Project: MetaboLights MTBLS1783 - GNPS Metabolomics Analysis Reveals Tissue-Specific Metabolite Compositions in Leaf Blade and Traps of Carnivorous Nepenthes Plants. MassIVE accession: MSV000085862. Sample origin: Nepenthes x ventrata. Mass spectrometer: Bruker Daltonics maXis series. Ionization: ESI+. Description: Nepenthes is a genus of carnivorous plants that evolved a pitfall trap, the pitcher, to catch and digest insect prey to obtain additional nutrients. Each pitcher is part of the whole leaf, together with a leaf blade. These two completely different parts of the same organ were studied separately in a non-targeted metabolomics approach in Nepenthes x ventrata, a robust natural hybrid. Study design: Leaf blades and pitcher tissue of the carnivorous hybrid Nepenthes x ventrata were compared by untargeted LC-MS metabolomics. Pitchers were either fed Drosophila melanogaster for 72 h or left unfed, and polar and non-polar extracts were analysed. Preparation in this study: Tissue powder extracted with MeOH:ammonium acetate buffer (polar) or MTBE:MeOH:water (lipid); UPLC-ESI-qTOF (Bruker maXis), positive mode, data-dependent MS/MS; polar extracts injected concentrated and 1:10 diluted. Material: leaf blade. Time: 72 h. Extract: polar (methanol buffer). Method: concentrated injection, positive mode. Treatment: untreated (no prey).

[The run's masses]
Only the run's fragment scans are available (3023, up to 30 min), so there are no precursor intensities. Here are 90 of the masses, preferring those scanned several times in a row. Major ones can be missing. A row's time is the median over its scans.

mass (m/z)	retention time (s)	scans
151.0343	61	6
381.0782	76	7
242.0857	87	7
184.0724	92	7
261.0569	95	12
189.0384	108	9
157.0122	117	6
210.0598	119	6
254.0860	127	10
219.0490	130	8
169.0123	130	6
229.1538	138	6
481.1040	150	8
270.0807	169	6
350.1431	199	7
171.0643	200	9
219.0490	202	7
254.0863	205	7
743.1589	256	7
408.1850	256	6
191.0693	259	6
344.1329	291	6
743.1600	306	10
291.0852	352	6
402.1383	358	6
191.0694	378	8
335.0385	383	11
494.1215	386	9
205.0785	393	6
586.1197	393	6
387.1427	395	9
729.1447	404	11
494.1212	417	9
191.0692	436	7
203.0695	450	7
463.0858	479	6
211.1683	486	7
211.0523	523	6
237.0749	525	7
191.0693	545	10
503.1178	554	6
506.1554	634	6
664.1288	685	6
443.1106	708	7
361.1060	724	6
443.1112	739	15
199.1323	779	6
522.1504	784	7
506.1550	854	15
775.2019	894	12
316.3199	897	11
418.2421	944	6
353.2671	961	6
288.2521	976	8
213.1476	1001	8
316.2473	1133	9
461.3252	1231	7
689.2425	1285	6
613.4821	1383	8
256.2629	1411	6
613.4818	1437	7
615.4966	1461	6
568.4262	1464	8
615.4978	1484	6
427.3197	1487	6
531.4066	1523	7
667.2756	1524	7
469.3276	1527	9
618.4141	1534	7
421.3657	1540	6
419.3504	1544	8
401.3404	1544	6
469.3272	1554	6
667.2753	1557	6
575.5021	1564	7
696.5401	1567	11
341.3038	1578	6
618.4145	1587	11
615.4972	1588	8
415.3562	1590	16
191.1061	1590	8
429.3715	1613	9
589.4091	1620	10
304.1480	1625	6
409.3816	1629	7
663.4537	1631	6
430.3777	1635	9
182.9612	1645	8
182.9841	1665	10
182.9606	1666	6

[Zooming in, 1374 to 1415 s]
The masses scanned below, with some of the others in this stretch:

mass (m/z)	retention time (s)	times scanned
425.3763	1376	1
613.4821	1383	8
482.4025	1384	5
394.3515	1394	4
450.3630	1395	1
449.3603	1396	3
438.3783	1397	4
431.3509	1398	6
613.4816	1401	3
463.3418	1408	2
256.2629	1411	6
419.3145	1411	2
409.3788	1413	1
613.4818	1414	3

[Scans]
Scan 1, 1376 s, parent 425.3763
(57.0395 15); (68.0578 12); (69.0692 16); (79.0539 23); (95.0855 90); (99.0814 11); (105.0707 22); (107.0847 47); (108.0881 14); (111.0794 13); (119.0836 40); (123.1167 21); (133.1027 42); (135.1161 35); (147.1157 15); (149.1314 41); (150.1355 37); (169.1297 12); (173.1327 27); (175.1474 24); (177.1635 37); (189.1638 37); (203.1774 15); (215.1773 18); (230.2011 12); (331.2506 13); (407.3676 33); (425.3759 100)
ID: The ion is C30H49O+. (p = 1.00).
Assigned peaks:
  69.0692 C5H9+
  79.0539 C6H7+
  95.0855 C7H11+
  107.0847 C8H11+
  111.0794 C7H11O+
  123.1167 C9H15+
  135.1161 C10H15+
  147.1157 C11H15+
  149.1314 C11H17+
  173.1327 C13H17+
  175.1474 C13H19+
  177.1635 C13H21+
  189.1638 C14H21+
  407.3676 C30H47+ (H2O lost)
  425.3759 C30H49O+ precursor
Ranked candidates for C30H48O [M+H]+:
  Lupenone, C=C(C)C1CCC2(C)CCC3(C)C(CCC4C5(C)CCC(=O)C(C)(C)C5CCC43C)C12 (0.10)
  C=C1C2=CCC3C(CCC4(C)C(C(C)CCC(=CC)C(C)C)CCC34)C2(C)CCC1O (0.04)
  C=C(C)C1CCC2(C)C1CCC1(C)C2CCC2C3(C)CCC(=O)C(C)(C)C3CCC21C (0.04)
  other (0.82)

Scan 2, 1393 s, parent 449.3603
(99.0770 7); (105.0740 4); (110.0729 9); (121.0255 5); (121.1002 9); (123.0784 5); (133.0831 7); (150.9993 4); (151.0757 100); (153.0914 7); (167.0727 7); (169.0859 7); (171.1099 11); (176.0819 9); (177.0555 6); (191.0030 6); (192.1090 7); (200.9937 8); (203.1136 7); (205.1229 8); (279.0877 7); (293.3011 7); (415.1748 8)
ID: Tentative composition C28H49O4+. (p = 0.81).
Assigned peaks:
  121.1002 C9H13+
  151.0757 C9H11O2+
  153.0914 C9H13O2+
  169.0859 C9H13O3+
  205.1229 C13H17O2+

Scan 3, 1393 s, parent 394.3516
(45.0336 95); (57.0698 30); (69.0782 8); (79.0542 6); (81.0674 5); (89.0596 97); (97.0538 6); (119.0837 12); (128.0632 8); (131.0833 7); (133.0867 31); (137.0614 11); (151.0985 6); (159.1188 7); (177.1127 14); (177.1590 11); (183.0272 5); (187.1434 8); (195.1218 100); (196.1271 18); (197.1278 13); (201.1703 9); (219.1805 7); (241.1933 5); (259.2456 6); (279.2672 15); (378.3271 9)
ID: C21H48NO5+; most likely C21H44O5 as [M+NH4]+. No structure assigned. This scan alone may not settle the call. (p = 0.70).
Assigned peaks:
  45.0336 C2H5O+
  57.0698 C4H9+
  79.0542 C6H7+
  195.1218 C8H19O5+
  279.2672 C19H35O+
Ranked candidates for C21H44O5 [M+NH4]+:
  2-[2-[2-(2-tridecoxyethoxy)ethoxy]ethoxy]ethanol, CCCCCCCCCCCCCOCCOCCOCCOCCO (0.27)
  2-[2-[2-(2-tridecan-6-yloxyethoxy)ethoxy]ethoxy]ethanol, CCCCCCCC(CCCCC)OCCOCCOCCOCCO (0.04)
  other (0.69)

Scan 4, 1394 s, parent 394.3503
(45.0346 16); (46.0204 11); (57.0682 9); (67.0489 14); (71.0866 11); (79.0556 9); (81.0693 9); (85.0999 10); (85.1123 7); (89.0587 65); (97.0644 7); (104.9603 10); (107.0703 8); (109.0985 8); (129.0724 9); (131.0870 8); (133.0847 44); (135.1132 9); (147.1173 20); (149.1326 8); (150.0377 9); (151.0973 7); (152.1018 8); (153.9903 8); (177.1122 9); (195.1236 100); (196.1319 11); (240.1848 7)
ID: C21H48NO5+; most likely C21H44O5 as [M+NH4]+. No structure assigned.

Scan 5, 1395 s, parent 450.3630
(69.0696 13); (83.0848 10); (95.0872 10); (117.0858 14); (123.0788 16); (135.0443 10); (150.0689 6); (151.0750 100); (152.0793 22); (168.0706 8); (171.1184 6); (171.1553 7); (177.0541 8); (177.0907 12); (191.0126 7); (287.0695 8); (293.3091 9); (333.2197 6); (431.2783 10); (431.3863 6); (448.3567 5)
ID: Tentative composition C28H49O4+. The selected precursor is its M+1 isotope peak. (p = 0.61)

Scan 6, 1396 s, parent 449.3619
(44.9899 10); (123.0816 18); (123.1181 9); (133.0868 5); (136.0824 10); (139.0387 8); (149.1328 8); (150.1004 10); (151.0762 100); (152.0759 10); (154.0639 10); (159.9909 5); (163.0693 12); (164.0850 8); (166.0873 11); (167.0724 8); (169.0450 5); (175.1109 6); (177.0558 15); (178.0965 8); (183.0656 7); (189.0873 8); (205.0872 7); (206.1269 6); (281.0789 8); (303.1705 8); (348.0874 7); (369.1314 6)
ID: Tentative composition C28H49O4+. This scan alone may not settle the call.

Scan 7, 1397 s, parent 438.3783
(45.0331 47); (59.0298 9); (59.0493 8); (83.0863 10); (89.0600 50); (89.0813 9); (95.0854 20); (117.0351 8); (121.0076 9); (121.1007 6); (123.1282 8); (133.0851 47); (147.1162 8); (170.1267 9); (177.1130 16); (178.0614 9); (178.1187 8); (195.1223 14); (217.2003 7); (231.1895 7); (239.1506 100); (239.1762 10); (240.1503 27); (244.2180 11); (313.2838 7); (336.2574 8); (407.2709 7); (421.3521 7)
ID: Tentative composition C23H52NO6+. This scan alone may not settle the call. (p = 0.73).
Assigned peaks:
  45.0331 C2H5O+
  59.0493 C3H7O+
  83.0863 C6H11+
  95.0854 C7H11+
  121.1007 C9H13+
  147.1162 C11H15+
  195.1223 C8H19O5+
  421.3521 C23H49O6+ (NH3 lost)
Ranked candidates for C23H48O6 [M+NH4]+:
  2-[2-[2-[2-(2-tridecoxyethoxy)ethoxy]ethoxy]ethoxy]ethanol, CCCCCCCCCCCCCOCCOCCOCCOCCOCCO (0.24)
  other (0.76)

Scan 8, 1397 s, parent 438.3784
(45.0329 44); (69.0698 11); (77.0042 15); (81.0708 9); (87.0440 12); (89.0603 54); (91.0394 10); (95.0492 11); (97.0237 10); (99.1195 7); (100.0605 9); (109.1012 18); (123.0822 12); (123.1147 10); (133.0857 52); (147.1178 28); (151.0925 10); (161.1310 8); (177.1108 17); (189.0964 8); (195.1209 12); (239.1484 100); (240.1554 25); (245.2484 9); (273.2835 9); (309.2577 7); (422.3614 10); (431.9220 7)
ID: Tentative composition C23H52NO6+. This scan alone may not settle the call. (p = 0.72).
Assigned peaks:
  45.0329 C2H5O+
  69.0698 C5H9+
  87.0440 C4H7O2+
  91.0394 C3H7O3+
  95.0492 C6H7O+
  109.1012 C8H13+
  239.1484 C10H23O6+
Ranked candidates for C23H48O6 [M+NH4]+:
  2-[2-[2-[2-(2-tridecoxyethoxy)ethoxy]ethoxy]ethoxy]ethanol, CCCCCCCCCCCCCOCCOCCOCCOCCOCCO (0.24)
  other (0.76)

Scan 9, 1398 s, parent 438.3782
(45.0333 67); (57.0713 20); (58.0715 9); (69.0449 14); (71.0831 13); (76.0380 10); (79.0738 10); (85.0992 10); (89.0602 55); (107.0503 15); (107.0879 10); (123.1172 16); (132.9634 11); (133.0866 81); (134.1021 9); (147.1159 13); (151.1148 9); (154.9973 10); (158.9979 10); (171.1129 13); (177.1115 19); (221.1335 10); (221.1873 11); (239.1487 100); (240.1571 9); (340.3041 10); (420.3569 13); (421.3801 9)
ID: C23H52NO6+; most likely C23H48O6 as [M+NH4]+. No structure assigned. (p = 0.75).
Assigned peaks:
  45.0333 C2H5O+
  123.1172 C9H15+
  147.1159 C11H15+
  239.1487 C10H23O6+
Ranked candidates for C23H48O6 [M+NH4]+:
  2-[2-[2-[2-(2-tridecoxyethoxy)ethoxy]ethoxy]ethoxy]ethanol, CCCCCCCCCCCCCOCCOCCOCCOCCOCCO (0.38)
  CCCCCCCCCC(CCC)OCCOCCOCCOCCOCCO (0.04)
  CCCCCCCC(CCCCC)OCCOCCOCCOCCOCCO (0.03)
  other (0.55)

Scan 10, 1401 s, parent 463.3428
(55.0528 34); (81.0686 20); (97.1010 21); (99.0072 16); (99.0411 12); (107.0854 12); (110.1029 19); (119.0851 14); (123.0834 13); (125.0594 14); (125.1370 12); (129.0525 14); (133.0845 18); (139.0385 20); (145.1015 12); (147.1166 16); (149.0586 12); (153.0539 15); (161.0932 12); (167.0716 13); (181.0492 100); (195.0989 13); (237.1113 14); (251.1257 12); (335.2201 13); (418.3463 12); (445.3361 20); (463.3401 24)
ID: Tentative composition C28H47O5+. This scan alone may not settle the call. (p = 0.87).
Assigned peaks:
  97.1010 C7H13+
  99.0072 C4H3O3+
  107.0854 C8H11+
  119.0851 C9H11+
  125.0594 C7H9O2+
  139.0385 C7H7O3+
  145.1015 C11H13+
  147.1166 C11H15+
  149.0586 C9H9O2+
  153.0539 C8H9O3+
  181.0492 C9H9O4+
  237.1113 C13H17O4+
  335.2201 C20H31O4+
  463.3401 C28H47O5+ precursor

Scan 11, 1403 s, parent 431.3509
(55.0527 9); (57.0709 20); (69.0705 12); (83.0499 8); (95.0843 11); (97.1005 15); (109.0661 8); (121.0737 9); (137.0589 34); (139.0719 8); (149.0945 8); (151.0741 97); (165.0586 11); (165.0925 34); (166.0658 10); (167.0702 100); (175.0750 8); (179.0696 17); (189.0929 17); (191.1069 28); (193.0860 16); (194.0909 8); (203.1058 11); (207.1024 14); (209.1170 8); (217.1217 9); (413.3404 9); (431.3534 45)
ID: Tentative composition C28H47O3+. (p = 0.78).
Assigned peaks:
  69.0705 C5H9+
  83.0499 C5H7O+
  95.0843 C7H11+
  97.1005 C7H13+
  137.0589 C8H9O2+
  151.0741 C9H11O2+
  167.0702 C9H11O3+
  175.0750 C11H11O2+
  179.0696 C10H11O3+
  191.1069 C12H15O2+
  193.0860 C11H13O3+
  203.1058 C13H15O2+
  209.1170 C12H17O3+
  217.1217 C14H17O2+
  413.3404 C28H45O2+ (H2O lost)
  431.3534 C28H47O3+ precursor
Ranked candidates for C28H46O3 [M+H]+:
  CC(=CCC1=C(O)C(C)=C(C)C(=O)C1=O)CCCC(C)CCCC(C)CCCC(C)C (0.09)
  CC1=C(C)C2=C(CCC(C)(CCCC(C)CCCC(C)CCCC(C)C)O2)C(=O)C1=O (0.07)
  COC1=C(CC=C(C)CCCC(C)CCCC(C)CCCC(C)C)C(=O)C(C)=CC1=O (0.04)
  Cc1c(O)cc2c(c1C)OC(C)(CCCC(C)CCCC(C)CCCC(C)C)CC2=O (0.03)
  other (0.77)

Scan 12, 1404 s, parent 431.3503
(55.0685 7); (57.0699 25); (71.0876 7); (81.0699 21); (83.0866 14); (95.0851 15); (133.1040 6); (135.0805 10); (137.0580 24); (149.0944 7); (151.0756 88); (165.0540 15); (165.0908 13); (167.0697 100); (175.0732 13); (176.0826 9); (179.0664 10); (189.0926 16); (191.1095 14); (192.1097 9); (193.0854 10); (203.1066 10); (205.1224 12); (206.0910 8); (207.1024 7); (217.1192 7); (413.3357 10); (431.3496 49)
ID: Tentative composition C28H47O3+. (p = 0.78).
Assigned peaks:
  57.0699 C4H9+
  81.0699 C6H9+
  95.0851 C7H11+
  135.0805 C9H11O+
  151.0756 C9H11O2+
  165.0540 C9H9O3+
  165.0908 C10H13O2+
  167.0697 C9H11O3+
  193.0854 C11H13O3+
  203.1066 C13H15O2+
  205.1224 C13H17O2+
  431.3496 C28H47O3+ precursor
Ranked candidates for C28H46O3 [M+H]+:
  CC(=CCC1=C(O)C(C)=C(C)C(=O)C1=O)CCCC(C)CCCC(C)CCCC(C)C (0.09)
  CC1=C(C)C2=C(CCC(C)(CCCC(C)CCCC(C)CCCC(C)C)O2)C(=O)C1=O (0.07)
  COC1=C(CC=C(C)CCCC(C)CCCC(C)CCCC(C)C)C(=O)C(C)=CC1=O (0.04)
  Cc1c(O)cc2c(c1C)OC(C)(CCCC(C)CCCC(C)CCCC(C)C)CC2=O (0.03)
  other (0.77)

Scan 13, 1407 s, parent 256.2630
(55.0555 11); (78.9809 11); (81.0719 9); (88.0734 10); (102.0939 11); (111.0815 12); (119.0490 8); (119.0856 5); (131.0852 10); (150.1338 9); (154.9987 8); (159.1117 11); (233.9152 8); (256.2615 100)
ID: The ion is C16H34NO+. This scan alone may not settle the call.

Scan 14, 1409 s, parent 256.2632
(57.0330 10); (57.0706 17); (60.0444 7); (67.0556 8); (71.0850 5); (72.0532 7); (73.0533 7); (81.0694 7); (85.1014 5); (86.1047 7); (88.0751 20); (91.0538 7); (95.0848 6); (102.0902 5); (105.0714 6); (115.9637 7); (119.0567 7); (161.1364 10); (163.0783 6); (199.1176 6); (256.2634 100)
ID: C16H34NO+; most likely C16H33NO as [M+H]+. No structure assigned. (p = 0.70).
Assigned peaks:
  57.0330 C3H5O+
  57.0706 C4H9+
  60.0444 C2H6NO+
  71.0850 C5H11+
  81.0694 C6H9+
  85.1014 C6H13+
  88.0751 C4H10NO+
  95.0848 C7H11+
  102.0902 C5H12NO+
  256.2634 C16H34NO+ precursor

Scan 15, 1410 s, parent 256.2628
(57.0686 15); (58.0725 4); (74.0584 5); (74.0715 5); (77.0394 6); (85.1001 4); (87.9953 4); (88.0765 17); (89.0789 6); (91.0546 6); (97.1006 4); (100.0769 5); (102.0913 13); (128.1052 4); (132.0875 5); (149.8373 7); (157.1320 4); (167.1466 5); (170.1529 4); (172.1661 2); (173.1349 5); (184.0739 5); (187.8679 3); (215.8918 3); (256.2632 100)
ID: The ion is C16H34NO+.

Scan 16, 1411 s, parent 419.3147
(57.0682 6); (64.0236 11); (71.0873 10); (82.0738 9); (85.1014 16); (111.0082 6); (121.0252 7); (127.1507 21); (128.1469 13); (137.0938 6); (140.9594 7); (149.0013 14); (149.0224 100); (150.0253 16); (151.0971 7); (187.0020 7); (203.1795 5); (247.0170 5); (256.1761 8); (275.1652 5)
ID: C26H43O4+; most likely C26H42O4 as [M+H]+. No structure assigned. (p = 0.88). Class: Benzene and substituted derivatives.
Assigned peaks:
  85.1014 C6H13+
  111.0082 C5H3O3+
  149.0224 C8H5O3+
  151.0971 C6H15O4+
  203.1795 C15H23+
Ranked candidates for C26H42O4 [M+H]+:
  Diisononyl phthalate, CC(C)CCCCCCOC(=O)c1ccccc1C(=O)OCCCCCCC(C)C (0.23)
  Octyl decyl phthalate, CCCCCCCCCCOC(=O)c1ccccc1C(=O)OCCCCCCCC (0.05)
  Bis(3,5,5-trimethylhexyl) phthalate, CC(CCOC(=O)c1ccccc1C(=O)OCCC(C)CC(C)(C)C)CC(C)(C)C (0.03)
  other (0.69)

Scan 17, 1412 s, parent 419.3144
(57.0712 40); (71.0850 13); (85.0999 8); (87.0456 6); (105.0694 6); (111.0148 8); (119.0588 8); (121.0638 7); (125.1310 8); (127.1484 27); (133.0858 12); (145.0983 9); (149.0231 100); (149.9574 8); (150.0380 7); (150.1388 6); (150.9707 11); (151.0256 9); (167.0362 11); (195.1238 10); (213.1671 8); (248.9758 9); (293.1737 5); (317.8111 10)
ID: C26H43O4+; most likely C26H42O4 as [M+H]+. No structure assigned. (p = 0.87). Class: Benzene and substituted derivatives.
Assigned peaks:
  71.0850 C5H11+
  105.0694 C8H9+
  121.0638 C8H9O+
  127.1484 C9H19+
  149.0231 C8H5O3+
  293.1737 C17H25O4+
Ranked candidates for C26H42O4 [M+H]+:
  Diisononyl phthalate, CC(C)CCCCCCOC(=O)c1ccccc1C(=O)OCCCCCCC(C)C (0.22)
  CCCC(C)(C)CCCOC(=O)c1ccccc1C(=O)OCCCC(C)CC(C)C (0.09)
  bis(4,6-dimethylheptyl) benzene-1,2-dicarboxylate, CC(C)CC(C)CCCOC(=O)c1ccccc1C(=O)OCCCC(C)CC(C)C (0.06)
  Bis(3,5,5-trimethylhexyl) phthalate, CC(CCOC(=O)c1ccccc1C(=O)OCCC(C)CC(C)(C)C)CC(C)(C)C (0.05)
  bis(3,4,4-trimethylhexyl) benzene-1,2-dicarboxylate, CCC(C)(C)C(C)CCOC(=O)c1ccccc1C(=O)OCCC(C)C(C)(C)CC (0.04)
  other (0.54)

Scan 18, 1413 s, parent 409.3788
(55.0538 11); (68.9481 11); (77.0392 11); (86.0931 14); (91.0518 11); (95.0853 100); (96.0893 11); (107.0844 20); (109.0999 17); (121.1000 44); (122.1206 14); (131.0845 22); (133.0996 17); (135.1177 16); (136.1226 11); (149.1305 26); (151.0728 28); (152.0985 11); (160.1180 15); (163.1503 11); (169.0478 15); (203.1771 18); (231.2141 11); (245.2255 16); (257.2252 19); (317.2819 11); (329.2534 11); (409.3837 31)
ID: Tentative composition C30H49+. This scan alone may not settle the call.

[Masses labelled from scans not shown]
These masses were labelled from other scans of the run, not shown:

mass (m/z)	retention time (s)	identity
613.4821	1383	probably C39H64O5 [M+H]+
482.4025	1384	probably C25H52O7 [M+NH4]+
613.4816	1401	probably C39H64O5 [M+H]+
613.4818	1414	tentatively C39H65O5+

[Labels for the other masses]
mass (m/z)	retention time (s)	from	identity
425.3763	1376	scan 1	C30H49O+
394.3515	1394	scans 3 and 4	probably C21H44O5 [M+NH4]+
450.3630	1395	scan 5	perhaps an isotope peak of C28H49O4+
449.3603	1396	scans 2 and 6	tentatively C28H49O4+
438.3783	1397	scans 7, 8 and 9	probably C23H48O6 [M+NH4]+
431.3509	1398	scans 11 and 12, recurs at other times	tentatively C28H47O3+ (perhaps background, or a peak's tail)
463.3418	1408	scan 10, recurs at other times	tentatively C28H47O5+ (perhaps background, or a peak's tail)
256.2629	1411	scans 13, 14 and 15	probably C16H33NO [M+H]+
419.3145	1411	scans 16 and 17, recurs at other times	probably C26H42O4 [M+H]+ (perhaps background, or a peak's tail)
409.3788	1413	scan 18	tentatively C30H49+